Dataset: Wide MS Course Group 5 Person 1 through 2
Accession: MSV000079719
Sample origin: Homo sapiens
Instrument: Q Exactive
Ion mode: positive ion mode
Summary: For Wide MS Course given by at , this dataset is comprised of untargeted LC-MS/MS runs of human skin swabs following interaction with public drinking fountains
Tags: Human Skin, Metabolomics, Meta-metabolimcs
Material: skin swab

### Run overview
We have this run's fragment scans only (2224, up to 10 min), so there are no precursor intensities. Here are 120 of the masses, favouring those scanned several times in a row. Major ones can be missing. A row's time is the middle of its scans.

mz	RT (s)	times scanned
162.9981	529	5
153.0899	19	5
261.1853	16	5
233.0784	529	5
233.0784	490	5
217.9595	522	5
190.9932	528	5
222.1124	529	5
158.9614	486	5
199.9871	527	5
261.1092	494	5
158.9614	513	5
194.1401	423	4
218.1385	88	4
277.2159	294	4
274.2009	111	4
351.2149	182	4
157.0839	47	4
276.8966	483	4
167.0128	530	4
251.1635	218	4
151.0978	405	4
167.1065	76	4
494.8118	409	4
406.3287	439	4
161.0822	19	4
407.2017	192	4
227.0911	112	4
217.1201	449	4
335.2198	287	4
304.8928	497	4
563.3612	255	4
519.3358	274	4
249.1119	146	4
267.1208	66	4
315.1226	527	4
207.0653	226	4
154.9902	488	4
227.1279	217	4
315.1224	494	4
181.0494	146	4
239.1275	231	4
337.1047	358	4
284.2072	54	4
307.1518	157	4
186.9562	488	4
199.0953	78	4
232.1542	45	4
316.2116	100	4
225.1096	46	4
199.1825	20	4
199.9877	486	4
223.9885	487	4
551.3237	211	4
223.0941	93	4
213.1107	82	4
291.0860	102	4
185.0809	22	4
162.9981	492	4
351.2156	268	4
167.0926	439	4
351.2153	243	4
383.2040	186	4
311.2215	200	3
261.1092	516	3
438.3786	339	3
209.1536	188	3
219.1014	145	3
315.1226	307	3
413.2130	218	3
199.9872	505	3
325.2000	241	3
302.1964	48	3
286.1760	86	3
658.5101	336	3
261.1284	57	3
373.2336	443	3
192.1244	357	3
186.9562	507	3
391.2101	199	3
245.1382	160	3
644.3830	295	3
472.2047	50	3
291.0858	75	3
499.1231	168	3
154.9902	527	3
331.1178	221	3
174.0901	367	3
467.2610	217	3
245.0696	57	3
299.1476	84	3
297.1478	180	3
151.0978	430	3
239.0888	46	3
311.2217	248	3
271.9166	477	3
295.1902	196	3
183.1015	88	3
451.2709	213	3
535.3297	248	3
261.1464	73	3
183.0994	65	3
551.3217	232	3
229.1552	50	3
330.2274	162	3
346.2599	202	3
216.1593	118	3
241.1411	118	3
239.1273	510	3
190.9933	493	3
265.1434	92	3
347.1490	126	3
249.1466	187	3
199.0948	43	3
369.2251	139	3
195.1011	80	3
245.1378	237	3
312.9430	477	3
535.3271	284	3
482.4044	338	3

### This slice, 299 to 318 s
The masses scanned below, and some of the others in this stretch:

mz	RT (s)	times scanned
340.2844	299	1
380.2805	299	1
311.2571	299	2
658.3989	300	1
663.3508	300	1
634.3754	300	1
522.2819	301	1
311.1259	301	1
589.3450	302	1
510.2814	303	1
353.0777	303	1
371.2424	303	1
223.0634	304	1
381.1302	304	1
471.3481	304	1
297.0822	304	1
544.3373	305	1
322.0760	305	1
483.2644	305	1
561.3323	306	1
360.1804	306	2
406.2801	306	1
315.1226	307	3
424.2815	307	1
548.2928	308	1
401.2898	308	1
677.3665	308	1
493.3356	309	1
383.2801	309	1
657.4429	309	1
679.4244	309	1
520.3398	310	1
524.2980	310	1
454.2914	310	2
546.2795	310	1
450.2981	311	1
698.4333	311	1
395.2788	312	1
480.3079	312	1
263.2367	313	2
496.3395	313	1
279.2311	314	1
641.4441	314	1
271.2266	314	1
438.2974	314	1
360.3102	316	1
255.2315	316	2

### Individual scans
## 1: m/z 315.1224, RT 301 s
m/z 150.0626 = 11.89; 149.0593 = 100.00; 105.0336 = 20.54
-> Likely Diethylene glycol dibenzoate, O=C(OCCOCCOC(=O)c1ccccc1)c1ccccc1 or a close isomer (C18H18O5, [M+H]+).
Annotated peaks: 149.0593 = C9H9O2+ (C9H10O3 lost) | 105.0336 = C7H5O+
Ranked candidates for C18H18O5 [M+H]+: Diethylene glycol dibenzoate, O=C(OCCOCCOC(=O)c1ccccc1)c1ccccc1 0.42 | none of these 0.58

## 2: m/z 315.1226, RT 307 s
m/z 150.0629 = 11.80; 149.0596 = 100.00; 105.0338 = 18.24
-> Likely Diethylene glycol dibenzoate, O=C(OCCOCCOC(=O)c1ccccc1)c1ccccc1 or a close isomer (C18H18O5, [M+H]+).
Annotated peaks: 149.0596 = C9H9O2+ (C9H10O3 lost) | 105.0338 = C7H5O+
Ranked candidates for C18H18O5 [M+H]+: Diethylene glycol dibenzoate, O=C(OCCOCCOC(=O)c1ccccc1)c1ccccc1 0.42 | none of these 0.58

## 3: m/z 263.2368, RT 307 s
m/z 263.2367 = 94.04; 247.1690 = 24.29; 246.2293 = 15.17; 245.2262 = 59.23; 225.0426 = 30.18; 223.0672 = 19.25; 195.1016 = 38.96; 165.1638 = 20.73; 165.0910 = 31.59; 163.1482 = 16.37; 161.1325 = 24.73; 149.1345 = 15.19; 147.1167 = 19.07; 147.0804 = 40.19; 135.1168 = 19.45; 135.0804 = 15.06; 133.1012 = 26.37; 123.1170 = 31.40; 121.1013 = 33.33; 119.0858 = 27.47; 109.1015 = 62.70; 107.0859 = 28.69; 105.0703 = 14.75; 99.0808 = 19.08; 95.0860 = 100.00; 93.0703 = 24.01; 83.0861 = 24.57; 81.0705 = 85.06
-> Composition C18H31O+; not identified further.
Annotated peaks: 263.2367 = precursor | 245.2262 = C18H29+ (H2O lost) | 165.1638 = C12H21+ (C6H10O lost) | 163.1482 = C12H19+ (C6H12O lost) | 161.1325 = C12H17+ (C6H14O lost) | 147.1167 = C11H15+ (C7H16O lost) | 135.1168 = C10H15+ (C8H16O lost) | 133.1012 = C10H13+ (C8H18O lost) | 123.1170 = C9H15+ (C9H16O lost) | 119.0858 = C9H11+ (C9H20O lost) | 109.1015 = C8H13+ (C10H18O lost) | 107.0859 = C8H11+ (C10H20O lost) | 105.0703 = C8H9+ (C10H22O lost) | 99.0808 = C6H11O+ (C12H20 lost) | 95.0860 = C7H11+ (C11H20O lost) | 93.0703 = C7H9+ (C11H22O lost) | 83.0861 = C6H11+ (C12H20O lost) | 81.0705 = C6H9+ (C12H22O lost)

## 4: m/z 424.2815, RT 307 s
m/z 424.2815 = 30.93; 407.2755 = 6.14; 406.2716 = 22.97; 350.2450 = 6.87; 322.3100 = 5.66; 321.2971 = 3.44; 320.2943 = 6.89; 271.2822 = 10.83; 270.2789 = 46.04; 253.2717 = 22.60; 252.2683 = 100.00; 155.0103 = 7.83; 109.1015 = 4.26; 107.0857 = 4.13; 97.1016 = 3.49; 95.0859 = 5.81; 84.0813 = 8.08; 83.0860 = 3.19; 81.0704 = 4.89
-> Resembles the [M+H]+ spectrum of LPE O-16:1 (m/z 438.2979); the precursor differs by -CH2. That gives C20H42NO6P ([M+H]+). Treat the relationship as a lead only.
Annotated peaks: 424.2815 = precursor | 406.2716 = C20H41NO5P+ (H2O lost) | 350.2450 = C17H37NO4P+ (C3H6O2 lost) | 270.2789 = C17H36NO+ (C3H7O5P lost) | 252.2683 = C17H34N+ (C3H9O6P lost) | 155.0103 = C3H8O5P+ | 97.1016 = C7H13+ | 95.0859 = C7H11+ | 84.0813 = C5H10N+ | 83.0860 = C6H11+ | 81.0704 = C6H9+

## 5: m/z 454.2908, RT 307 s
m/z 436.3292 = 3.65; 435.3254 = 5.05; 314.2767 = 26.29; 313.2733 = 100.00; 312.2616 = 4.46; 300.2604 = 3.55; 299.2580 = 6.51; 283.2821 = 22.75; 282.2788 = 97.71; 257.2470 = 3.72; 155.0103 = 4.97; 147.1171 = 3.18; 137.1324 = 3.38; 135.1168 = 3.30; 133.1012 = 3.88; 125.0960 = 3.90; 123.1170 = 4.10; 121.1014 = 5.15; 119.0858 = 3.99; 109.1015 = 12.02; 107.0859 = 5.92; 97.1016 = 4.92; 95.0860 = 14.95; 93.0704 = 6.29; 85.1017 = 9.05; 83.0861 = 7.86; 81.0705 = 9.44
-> [M+H]+ of LPE 16:0, C21H44NO7P (rule-based lipid annotation). The spectrum gives chain length, not branching or attachment site.
Annotated peaks: 313.2733 = C19H37O3+ (C2H8NO4P lost) | 299.2580 = C18H35O3+ (C3H10NO4P lost) | 282.2788 = C18H36NO+ (C3H9O6P lost) | 155.0103 = C3H8O5P+ | 123.1170 = C9H15+ | 109.1015 = C8H13+ | 107.0859 = C8H11+ | 97.1016 = C7H13+ | 95.0860 = C7H11+ | 93.0704 = C7H9+ | 85.1017 = C6H13+ | 83.0861 = C6H11+ | 81.0705 = C6H9+

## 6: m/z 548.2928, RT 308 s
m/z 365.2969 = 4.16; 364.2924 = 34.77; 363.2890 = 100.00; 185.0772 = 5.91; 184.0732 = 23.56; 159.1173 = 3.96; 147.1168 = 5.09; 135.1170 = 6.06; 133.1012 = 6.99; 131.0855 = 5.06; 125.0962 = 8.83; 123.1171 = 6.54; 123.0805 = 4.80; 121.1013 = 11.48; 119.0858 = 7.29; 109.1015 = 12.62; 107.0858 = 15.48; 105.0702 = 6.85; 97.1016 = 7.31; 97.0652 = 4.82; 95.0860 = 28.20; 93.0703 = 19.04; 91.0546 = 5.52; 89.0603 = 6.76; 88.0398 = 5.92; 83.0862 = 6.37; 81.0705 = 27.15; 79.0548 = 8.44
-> Small ions: 147.1168 C11H15+, 135.1170 C10H15+, 133.1012 C10H13+, 131.0855 C10H11+, 123.1171 C9H15+, 119.0858 C9H11+, 109.1015 C8H13+, 107.0858 C8H11+, 105.0702 C8H9+, 97.1016 C7H13+, 95.0860 C7H11+, 93.0703 C7H9+, 91.0546 C7H7+, 89.0603 C4H9O2+, 88.0398 C3H6NO2+, 83.0862 C6H11+, 81.0705 C6H9+, 79.0548 C6H7+. No formula scored well. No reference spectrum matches.

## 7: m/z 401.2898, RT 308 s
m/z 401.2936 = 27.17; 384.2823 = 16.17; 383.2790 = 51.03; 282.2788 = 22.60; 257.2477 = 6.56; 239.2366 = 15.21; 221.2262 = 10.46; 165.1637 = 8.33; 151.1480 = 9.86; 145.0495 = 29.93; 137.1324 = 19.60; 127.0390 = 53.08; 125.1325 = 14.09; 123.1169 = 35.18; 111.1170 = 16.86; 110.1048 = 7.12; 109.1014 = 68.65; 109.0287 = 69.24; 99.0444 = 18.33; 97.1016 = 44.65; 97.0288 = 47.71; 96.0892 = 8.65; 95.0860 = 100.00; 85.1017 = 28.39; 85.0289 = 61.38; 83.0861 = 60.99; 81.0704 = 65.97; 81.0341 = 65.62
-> Composition C22H41O6+; not identified further.
Annotated peaks: 401.2936 = precursor | 383.2790 = C22H39O5+ (H2O lost) | 257.2477 = C16H33O2+ (C6H8O4 lost) | 239.2366 = C16H31O+ (C6H10O5 lost) | 221.2262 = C16H29+ (C6H12O6 lost) | 165.1637 = C12H21+ | 151.1480 = C11H19+ | 145.0495 = C6H9O4+ | 137.1324 = C10H17+ | 127.0390 = C6H7O3+ | 125.1325 = C9H17+ | 123.1169 = C9H15+ | 111.1170 = C8H15+ | 109.1014 = C8H13+ | 109.0287 = C6H5O2+ | 99.0444 = C5H7O2+ | 97.1016 = C7H13+ | 97.0288 = C5H5O2+ | 95.0860 = C7H11+ | 85.1017 = C6H13+ | 85.0289 = C4H5O2+ | 83.0861 = C6H11+ | 81.0704 = C6H9+ | 81.0341 = C5H5O+

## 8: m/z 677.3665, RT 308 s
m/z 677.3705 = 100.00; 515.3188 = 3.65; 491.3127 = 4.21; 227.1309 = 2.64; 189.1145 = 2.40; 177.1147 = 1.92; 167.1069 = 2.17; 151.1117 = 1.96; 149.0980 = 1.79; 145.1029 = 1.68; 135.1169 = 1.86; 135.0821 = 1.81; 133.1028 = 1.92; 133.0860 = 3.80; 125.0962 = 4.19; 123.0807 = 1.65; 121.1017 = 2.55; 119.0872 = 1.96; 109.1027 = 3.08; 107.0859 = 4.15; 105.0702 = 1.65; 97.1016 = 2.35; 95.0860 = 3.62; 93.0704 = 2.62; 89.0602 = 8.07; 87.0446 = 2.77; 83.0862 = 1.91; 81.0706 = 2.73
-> Small ions: 135.1169 C10H15+, 133.0860 C6H13O3+, 107.0859 C8H11+, 105.0702 C8H9+, 97.1016 C7H13+, 95.0860 C7H11+, 93.0704 C7H9+, 89.0602 C4H9O2+, 87.0446 C4H7O2+, 83.0862 C6H11+, 81.0706 C6H9+. Possible markers: 133.0860 (polyethylene glycol unit), 89.0602 (polyethylene glycol unit). No formula scored well. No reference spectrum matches.

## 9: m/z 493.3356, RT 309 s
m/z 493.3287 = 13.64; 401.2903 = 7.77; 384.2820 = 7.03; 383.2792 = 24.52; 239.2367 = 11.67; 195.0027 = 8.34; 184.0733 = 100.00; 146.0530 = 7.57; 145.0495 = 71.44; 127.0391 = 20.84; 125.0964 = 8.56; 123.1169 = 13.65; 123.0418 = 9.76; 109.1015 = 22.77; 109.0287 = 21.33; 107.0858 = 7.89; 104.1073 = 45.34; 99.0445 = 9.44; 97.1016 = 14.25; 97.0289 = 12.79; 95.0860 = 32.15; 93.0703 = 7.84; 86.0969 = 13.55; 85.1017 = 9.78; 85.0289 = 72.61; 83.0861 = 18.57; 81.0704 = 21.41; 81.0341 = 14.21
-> Small ions: 127.0391 C6H7O3+, 123.1169 C9H15+, 109.1015 C8H13+, 109.0287 C6H5O2+, 107.0858 C8H11+, 104.1073 C5H14NO+, 99.0445 C5H7O2+, 97.1016 C7H13+, 97.0289 C5H5O2+, 95.0860 C7H11+, 93.0703 C7H9+, 86.0969 C5H12N+, 85.1017 C6H13+, 85.0289 C4H5O2+, 83.0861 C6H11+, 81.0704 C6H9+, 81.0341 C5H5O+. Possible markers: 104.1073 (choline). No formula scored well. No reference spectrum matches.

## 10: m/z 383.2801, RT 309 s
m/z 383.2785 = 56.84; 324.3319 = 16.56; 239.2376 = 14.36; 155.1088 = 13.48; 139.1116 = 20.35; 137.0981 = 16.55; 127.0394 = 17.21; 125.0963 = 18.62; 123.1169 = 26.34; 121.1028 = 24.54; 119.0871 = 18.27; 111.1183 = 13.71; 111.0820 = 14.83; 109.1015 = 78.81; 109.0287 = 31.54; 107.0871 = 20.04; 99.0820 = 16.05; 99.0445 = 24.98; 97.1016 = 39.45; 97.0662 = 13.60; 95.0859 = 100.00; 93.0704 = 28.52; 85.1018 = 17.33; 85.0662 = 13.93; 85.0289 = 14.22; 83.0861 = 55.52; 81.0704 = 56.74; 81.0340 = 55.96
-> Ion formula probably C22H39O5+.
Annotated peaks: 383.2785 = precursor | 239.2376 = C16H31O+ (C6H8O4 lost) | 139.1116 = C9H15O+ | 127.0394 = C6H7O3+ | 123.1169 = C9H15+ | 109.1015 = C8H13+ | 109.0287 = C6H5O2+ | 99.0445 = C5H7O2+ | 97.1016 = C7H13+ | 95.0859 = C7H11+ | 93.0704 = C7H9+ | 85.1018 = C6H13+ | 85.0289 = C4H5O2+ | 83.0861 = C6H11+ | 81.0704 = C6H9+ | 81.0340 = C5H5O+

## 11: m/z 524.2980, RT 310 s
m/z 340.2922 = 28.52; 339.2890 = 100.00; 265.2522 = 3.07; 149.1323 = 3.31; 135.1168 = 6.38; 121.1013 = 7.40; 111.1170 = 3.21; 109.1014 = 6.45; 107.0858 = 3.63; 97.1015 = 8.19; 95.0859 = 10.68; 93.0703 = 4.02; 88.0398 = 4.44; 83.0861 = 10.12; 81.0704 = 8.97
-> Level 3: C24H46NO9P | [M+H]+ | LPS 18:1 or isomer. Class: lysophosphatidylserine.
Annotated peaks: 339.2890 = C21H39O3+ (C3H8NO6P lost) | 265.2522 = C18H33O+ | 109.1014 = C8H13+ | 93.0703 = C7H9+ | 88.0398 = C3H6NO2+ | 81.0704 = C6H9+

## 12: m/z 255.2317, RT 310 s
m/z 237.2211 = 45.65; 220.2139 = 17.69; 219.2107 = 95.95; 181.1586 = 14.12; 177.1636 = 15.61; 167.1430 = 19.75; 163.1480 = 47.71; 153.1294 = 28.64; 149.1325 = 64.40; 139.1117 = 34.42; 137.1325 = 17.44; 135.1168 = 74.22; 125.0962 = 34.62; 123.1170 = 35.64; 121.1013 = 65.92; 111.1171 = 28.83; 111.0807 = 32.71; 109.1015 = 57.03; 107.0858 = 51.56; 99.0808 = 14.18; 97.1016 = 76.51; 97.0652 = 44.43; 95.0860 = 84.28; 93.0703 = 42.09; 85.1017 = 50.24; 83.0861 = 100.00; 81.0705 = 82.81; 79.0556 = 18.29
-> Composition C16H31O2+; not identified further. Class: Fatty Acyls.
Annotated peaks: 237.2211 = C16H29O+ (H2O lost) | 219.2107 = C16H27+ (2 H2O lost) | 181.1586 = C12H21O+ (C4H10O lost) | 177.1636 = C13H21+ | 167.1430 = C11H19O+ (C5H12O lost) | 139.1117 = C9H15O+ (C7H16O lost) | 137.1325 = C10H17+ (C6H14O2 lost) | 135.1168 = C10H15+ | 123.1170 = C9H15+ (C7H16O2 lost) | 111.1171 = C8H15+ (C8H16O2 lost) | 111.0807 = C7H11O+ (C9H20O lost) | 109.1015 = C8H13+ (C8H18O2 lost) | 107.0858 = C8H11+ | 99.0808 = C6H11O+ (C10H20O lost) | 97.1016 = C7H13+ (C9H18O2 lost) | 97.0652 = C6H9O+ (C10H22O lost) | 95.0860 = C7H11+ (C9H20O2 lost) | 93.0703 = C7H9+ | 85.1017 = C6H13+ (C10H18O2 lost) | 83.0861 = C6H11+ (C10H20O2 lost) | 81.0705 = C6H9+ (C10H22O2 lost)

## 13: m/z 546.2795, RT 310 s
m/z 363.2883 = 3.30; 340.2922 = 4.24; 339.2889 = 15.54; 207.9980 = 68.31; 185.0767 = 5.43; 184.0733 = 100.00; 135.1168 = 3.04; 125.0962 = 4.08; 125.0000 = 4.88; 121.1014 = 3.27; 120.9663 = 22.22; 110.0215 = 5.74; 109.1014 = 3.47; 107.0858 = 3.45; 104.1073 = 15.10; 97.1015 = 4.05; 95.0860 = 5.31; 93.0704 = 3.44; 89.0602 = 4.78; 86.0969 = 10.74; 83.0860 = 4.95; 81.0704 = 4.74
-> Appears at about the same time as scan 11, and together they fit one molecule, C24H46NO9P, as [M+H]+ there and [M+Na]+ here. That would make the ion C24H46NNaO9P+.
Annotated peaks: 207.9980 = C3H8NNaO6P+ | 110.0215 = C3H5NNaO2+ | 104.1073 = C5H14NO+ | 97.1015 = C7H13+ | 95.0860 = C7H11+ | 89.0602 = C4H9O2+ | 86.0969 = C5H12N+ | 83.0860 = C6H11+ | 81.0704 = C6H9+

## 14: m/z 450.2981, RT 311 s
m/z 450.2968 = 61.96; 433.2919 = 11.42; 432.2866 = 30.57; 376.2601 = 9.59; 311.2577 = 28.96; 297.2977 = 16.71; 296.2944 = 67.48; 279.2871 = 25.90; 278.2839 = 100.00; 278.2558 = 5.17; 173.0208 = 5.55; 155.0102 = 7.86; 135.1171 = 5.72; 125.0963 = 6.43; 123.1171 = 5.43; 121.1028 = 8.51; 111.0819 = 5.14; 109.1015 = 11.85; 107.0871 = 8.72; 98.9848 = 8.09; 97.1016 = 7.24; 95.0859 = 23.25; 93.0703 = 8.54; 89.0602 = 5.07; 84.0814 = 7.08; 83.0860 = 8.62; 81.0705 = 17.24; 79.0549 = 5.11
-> Composition C22H45NO6P+; not identified further. Class: Glycerophospholipids.
Annotated peaks: 450.2968 = precursor | 432.2866 = C22H43NO5P+ (H2O lost) | 376.2601 = C19H39NO4P+ (C3H6O2 lost) | 311.2577 = C19H35O3+ (C3H10NO3P lost) | 296.2944 = C19H38NO+ (C3H7O5P lost) | 278.2839 = C19H36N+ (C3H9O6P lost) | 173.0208 = C3H10O6P+ | 155.0102 = C3H8O5P+ | 135.1171 = C10H15+ | 123.1171 = C9H15+ | 109.1015 = C8H13+ | 98.9848 = H4O4P+ | 97.1016 = C7H13+ | 95.0859 = C7H11+ | 93.0703 = C7H9+ | 84.0814 = C5H10N+ | 83.0860 = C6H11+ | 81.0705 = C6H9+ | 79.0549 = C6H7+

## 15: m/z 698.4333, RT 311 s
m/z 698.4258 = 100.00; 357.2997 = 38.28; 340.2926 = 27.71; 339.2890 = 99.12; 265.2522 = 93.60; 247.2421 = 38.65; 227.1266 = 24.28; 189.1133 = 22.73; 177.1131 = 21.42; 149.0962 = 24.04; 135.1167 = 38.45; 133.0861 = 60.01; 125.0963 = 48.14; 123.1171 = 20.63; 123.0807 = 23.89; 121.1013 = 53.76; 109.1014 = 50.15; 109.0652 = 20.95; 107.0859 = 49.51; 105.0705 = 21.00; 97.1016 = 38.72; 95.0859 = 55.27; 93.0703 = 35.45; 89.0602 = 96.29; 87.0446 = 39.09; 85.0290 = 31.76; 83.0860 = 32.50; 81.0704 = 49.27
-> Formula candidates: C33H64NO14+ 0.56. Assuming C33H64NO14+: fragments: 357.2997 C21H41O4+, 339.2890 C21H39O3+, 265.2522 C18H33O+, 247.2421 C18H31+, 189.1133 C9H17O4+, 177.1131 C8H17O4+, 149.0962 C10H13O+, 135.1167 C10H15+, 133.0861 C6H13O3+, 123.1171 C9H15+, 109.1014 C8H13+, 109.0652 C7H9O+, 107.0859 C8H11+, 105.0705 C8H9+, 97.1016 C7H13+, 95.0859 C7H11+, 93.0703 C7H9+, 89.0602 C4H9O2+, 87.0446 C4H7O2+, 85.0290 C4H5O2+, 83.0860 C6H11+, 81.0704 C6H9+. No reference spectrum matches.

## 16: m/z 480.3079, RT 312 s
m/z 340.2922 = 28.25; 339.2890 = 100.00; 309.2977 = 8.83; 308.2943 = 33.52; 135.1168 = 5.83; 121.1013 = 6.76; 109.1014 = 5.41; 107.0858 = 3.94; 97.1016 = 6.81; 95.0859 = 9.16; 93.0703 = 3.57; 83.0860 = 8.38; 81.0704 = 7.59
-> [M+H]+ of LPE 18:1, C23H46NO7P (rule-based lipid annotation).
Annotated peaks: 339.2890 = C21H39O3+ (C2H8NO4P lost) | 308.2943 = C20H38NO+ (C3H9O6P lost) | 135.1168 = C10H15+ | 109.1014 = C8H13+ | 97.1016 = C7H13+ | 95.0859 = C7H11+ | 83.0860 = C6H11+ | 81.0704 = C6H9+

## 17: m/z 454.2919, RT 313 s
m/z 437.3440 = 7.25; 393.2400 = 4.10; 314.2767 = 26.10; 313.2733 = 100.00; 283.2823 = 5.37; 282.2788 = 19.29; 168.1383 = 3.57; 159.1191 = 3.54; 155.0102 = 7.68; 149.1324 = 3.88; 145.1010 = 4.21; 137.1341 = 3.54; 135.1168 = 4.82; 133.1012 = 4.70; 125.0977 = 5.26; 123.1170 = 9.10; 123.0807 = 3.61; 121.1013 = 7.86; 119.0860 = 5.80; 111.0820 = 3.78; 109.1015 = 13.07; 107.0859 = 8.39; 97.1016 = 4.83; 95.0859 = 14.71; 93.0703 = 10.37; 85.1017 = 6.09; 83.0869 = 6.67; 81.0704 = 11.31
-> Fragments are those of a lysophosphatidylethanolamine. Mass fits LPE 16:0, C21H44NO7P, as [M+H]+.
Annotated peaks: 393.2400 = C19H38O6P+ (C2H7NO lost) | 313.2733 = C19H37O3+ (C2H8NO4P lost) | 282.2788 = C18H36NO+ (C3H9O6P lost) | 155.0102 = C3H8O5P+ | 145.1010 = C11H13+ | 135.1168 = C10H15+ | 133.1012 = C10H13+ | 123.1170 = C9H15+ | 119.0860 = C9H11+ | 109.1015 = C8H13+ | 107.0859 = C8H11+ | 97.1016 = C7H13+ | 95.0859 = C7H11+ | 93.0703 = C7H9+ | 85.1017 = C6H13+ | 81.0704 = C6H9+

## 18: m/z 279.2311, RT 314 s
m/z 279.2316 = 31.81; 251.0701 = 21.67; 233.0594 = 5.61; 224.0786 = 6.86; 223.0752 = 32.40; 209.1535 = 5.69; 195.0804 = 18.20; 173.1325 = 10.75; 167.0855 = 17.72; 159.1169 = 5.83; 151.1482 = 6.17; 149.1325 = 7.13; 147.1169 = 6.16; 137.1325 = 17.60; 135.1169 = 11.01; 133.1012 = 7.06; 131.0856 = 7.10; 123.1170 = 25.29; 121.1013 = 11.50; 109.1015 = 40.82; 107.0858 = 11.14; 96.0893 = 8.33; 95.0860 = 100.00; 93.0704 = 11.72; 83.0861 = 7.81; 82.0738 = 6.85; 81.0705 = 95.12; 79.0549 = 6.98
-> Composition C18H31O2+; not identified further.
Annotated peaks: 279.2316 = precursor | 209.1535 = C13H21O2+ (C5H10 lost) | 151.1482 = C11H19+ (C7H12O2 lost) | 149.1325 = C11H17+ (C7H14O2 lost) | 147.1169 = C11H15+ (C7H16O2 lost) | 137.1325 = C10H17+ (C8H14O2 lost) | 135.1169 = C10H15+ (C8H16O2 lost) | 133.1012 = C10H13+ (C8H18O2 lost) | 131.0856 = C10H11+ | 123.1170 = C9H15+ (C9H16O2 lost) | 109.1015 = C8H13+ (C10H18O2 lost) | 107.0858 = C8H11+ (C10H20O2 lost) | 95.0860 = C7H11+ (C11H20O2 lost) | 93.0704 = C7H9+ (C11H22O2 lost) | 83.0861 = C6H11+ (C12H20O2 lost) | 81.0705 = C6H9+ (C12H22O2 lost) | 79.0549 = C6H7+

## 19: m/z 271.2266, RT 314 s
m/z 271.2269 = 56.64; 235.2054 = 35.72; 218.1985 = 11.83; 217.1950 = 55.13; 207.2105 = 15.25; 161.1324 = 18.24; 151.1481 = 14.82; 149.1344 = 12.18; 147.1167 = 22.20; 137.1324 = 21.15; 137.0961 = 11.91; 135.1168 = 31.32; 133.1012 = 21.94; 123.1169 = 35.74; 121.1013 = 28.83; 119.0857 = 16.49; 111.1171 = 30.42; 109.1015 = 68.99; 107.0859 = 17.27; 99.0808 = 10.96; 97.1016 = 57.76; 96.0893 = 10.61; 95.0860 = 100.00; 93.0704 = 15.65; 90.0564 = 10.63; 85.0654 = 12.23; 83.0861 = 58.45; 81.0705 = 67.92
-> C16H31O3+; most likely C16H30O3 as [M+H]+. No structure assigned.
Annotated peaks: 271.2269 = precursor | 235.2054 = C16H27O+ (2 H2O lost) | 217.1950 = C16H25+ (3 H2O lost) | 207.2105 = C15H27+ (CH2O2 + H2O lost) | 151.1481 = C11H19+ (C5H12O3 lost) | 147.1167 = C11H15+ | 137.1324 = C10H17+ (C6H14O3 lost) | 137.0961 = C9H13O+ | 135.1168 = C10H15+ | 133.1012 = C10H13+ | 123.1169 = C9H15+ (C7H16O3 lost) | 119.0857 = C9H11+ | 111.1171 = C8H15+ (C8H16O3 lost) | 109.1015 = C8H13+ (C8H18O3 lost) | 107.0859 = C8H11+ | 99.0808 = C6H11O+ (C10H20O2 lost) | 97.1016 = C7H13+ (C9H18O3 lost) | 95.0860 = C7H11+ (C9H20O3 lost) | 93.0704 = C7H9+ | 85.0654 = C5H9O+ (C11H22O2 lost) | 83.0861 = C6H11+ (C10H20O3 lost) | 81.0705 = C6H9+ (C10H22O3 lost)

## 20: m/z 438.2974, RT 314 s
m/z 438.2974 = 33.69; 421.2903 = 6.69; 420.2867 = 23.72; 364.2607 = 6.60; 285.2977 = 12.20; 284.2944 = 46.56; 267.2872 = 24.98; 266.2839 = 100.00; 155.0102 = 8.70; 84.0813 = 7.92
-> Lipid LPE O-16:1 (C21H44NO6P, [M+H]+), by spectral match. Compound class: ether lysophosphatidylethanolamine.
Annotated peaks: 438.2974 = precursor | 420.2867 = C21H43NO5P+ (H2O lost) | 364.2607 = C18H39NO4P+ (C3H6O2 lost) | 284.2944 = C18H38NO+ (C3H7O5P lost) | 266.2839 = C18H36N+ (C3H9O6P lost) | 155.0102 = C3H8O5P+ | 84.0813 = C5H10N+

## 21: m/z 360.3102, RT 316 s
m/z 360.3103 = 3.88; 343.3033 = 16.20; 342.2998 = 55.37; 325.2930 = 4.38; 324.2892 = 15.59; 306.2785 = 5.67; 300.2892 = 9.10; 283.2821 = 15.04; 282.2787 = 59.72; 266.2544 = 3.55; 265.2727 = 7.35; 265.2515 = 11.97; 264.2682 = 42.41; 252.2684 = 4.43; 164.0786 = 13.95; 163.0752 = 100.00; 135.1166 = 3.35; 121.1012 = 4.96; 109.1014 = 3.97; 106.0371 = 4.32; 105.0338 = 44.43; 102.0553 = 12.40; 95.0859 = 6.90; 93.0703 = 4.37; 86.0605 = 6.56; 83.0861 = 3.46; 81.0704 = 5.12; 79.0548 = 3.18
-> Composition C20H42NO4+; not identified further.
Annotated peaks: 360.3103 = precursor | 342.2998 = C20H40NO3+ (H2O lost) | 324.2892 = C20H38NO2+ (2 H2O lost) | 306.2785 = C20H36NO+ (3 H2O lost) | 300.2892 = C18H38NO2+ (C2H4O2 lost) | 282.2787 = C18H36NO+ (C2H6O3 lost) | 264.2682 = C18H34N+ | 252.2684 = C17H34N+ (C3H8O4 lost) | 105.0338 = C7H5O+ | 102.0553 = C4H8NO2+ | 95.0859 = C7H11+ | 93.0703 = C7H9+ | 86.0605 = C4H8NO+ | 81.0704 = C6H9+

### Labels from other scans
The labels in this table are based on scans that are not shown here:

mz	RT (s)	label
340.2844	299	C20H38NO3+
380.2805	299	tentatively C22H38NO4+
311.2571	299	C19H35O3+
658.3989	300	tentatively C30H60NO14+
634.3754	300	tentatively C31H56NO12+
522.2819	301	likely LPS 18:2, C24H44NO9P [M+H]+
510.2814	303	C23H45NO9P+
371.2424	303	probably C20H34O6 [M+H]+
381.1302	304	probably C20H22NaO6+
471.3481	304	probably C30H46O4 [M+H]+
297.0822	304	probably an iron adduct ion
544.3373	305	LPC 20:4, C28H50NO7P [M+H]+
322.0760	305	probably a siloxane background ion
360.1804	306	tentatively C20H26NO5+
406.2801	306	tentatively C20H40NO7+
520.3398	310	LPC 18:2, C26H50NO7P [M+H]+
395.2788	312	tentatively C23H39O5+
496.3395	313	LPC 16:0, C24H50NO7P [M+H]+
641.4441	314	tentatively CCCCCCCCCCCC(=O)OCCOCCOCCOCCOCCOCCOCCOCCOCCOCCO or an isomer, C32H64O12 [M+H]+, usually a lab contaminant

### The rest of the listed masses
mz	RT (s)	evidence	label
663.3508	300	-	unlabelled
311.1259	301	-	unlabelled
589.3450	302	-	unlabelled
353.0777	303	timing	probably [M+K]+ of the molecule that gives 315.1226 (likely Diethylene glycol dibenzoate or an isomer), usually a lab contaminant
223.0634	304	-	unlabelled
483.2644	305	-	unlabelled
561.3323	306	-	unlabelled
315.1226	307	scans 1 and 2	likely Diethylene glycol dibenzoate or an isomer, C18H18O5 [M+H]+, usually a lab contaminant
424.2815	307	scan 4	probably C20H42NO6P [M+H]+
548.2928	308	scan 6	unlabelled
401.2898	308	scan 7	C22H41O6+
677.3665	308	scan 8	unlabelled
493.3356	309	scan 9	unlabelled
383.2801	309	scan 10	tentatively C22H39O5+
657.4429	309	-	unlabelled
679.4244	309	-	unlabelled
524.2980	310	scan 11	tentatively LPS 18:1 or an isomer, C24H46NO9P [M+H]+
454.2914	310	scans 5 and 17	LPE 16:0, C21H44NO7P [M+H]+
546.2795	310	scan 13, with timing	probably [M+Na]+ of the molecule that gives 524.2980 (tentatively LPS 18:1 or an isomer)
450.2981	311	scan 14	C22H45NO6P+
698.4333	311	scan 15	unlabelled
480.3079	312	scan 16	LPE 18:1, C23H46NO7P [M+H]+
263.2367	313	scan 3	C18H31O+
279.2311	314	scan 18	C18H31O2+
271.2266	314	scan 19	probably C16H30O3 [M+H]+
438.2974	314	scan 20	putatively LPE O-16:1, C21H44NO6P [M+H]+
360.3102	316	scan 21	C20H42NO4+
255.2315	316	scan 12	C16H31O2+

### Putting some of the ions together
- At 307 s, 2 masses probably come from one molecule, likely Diethylene glycol dibenzoate or an isomer (C18H18O5), usually a lab contaminant: 315.1226 [M+H]+ and 353.0777 [M+K]+.
- At 310 s, 2 masses probably come from one molecule, tentatively LPS 18:1 or an isomer (C24H46NO9P): 524.2980 [M+H]+ and 546.2795 [M+Na]+.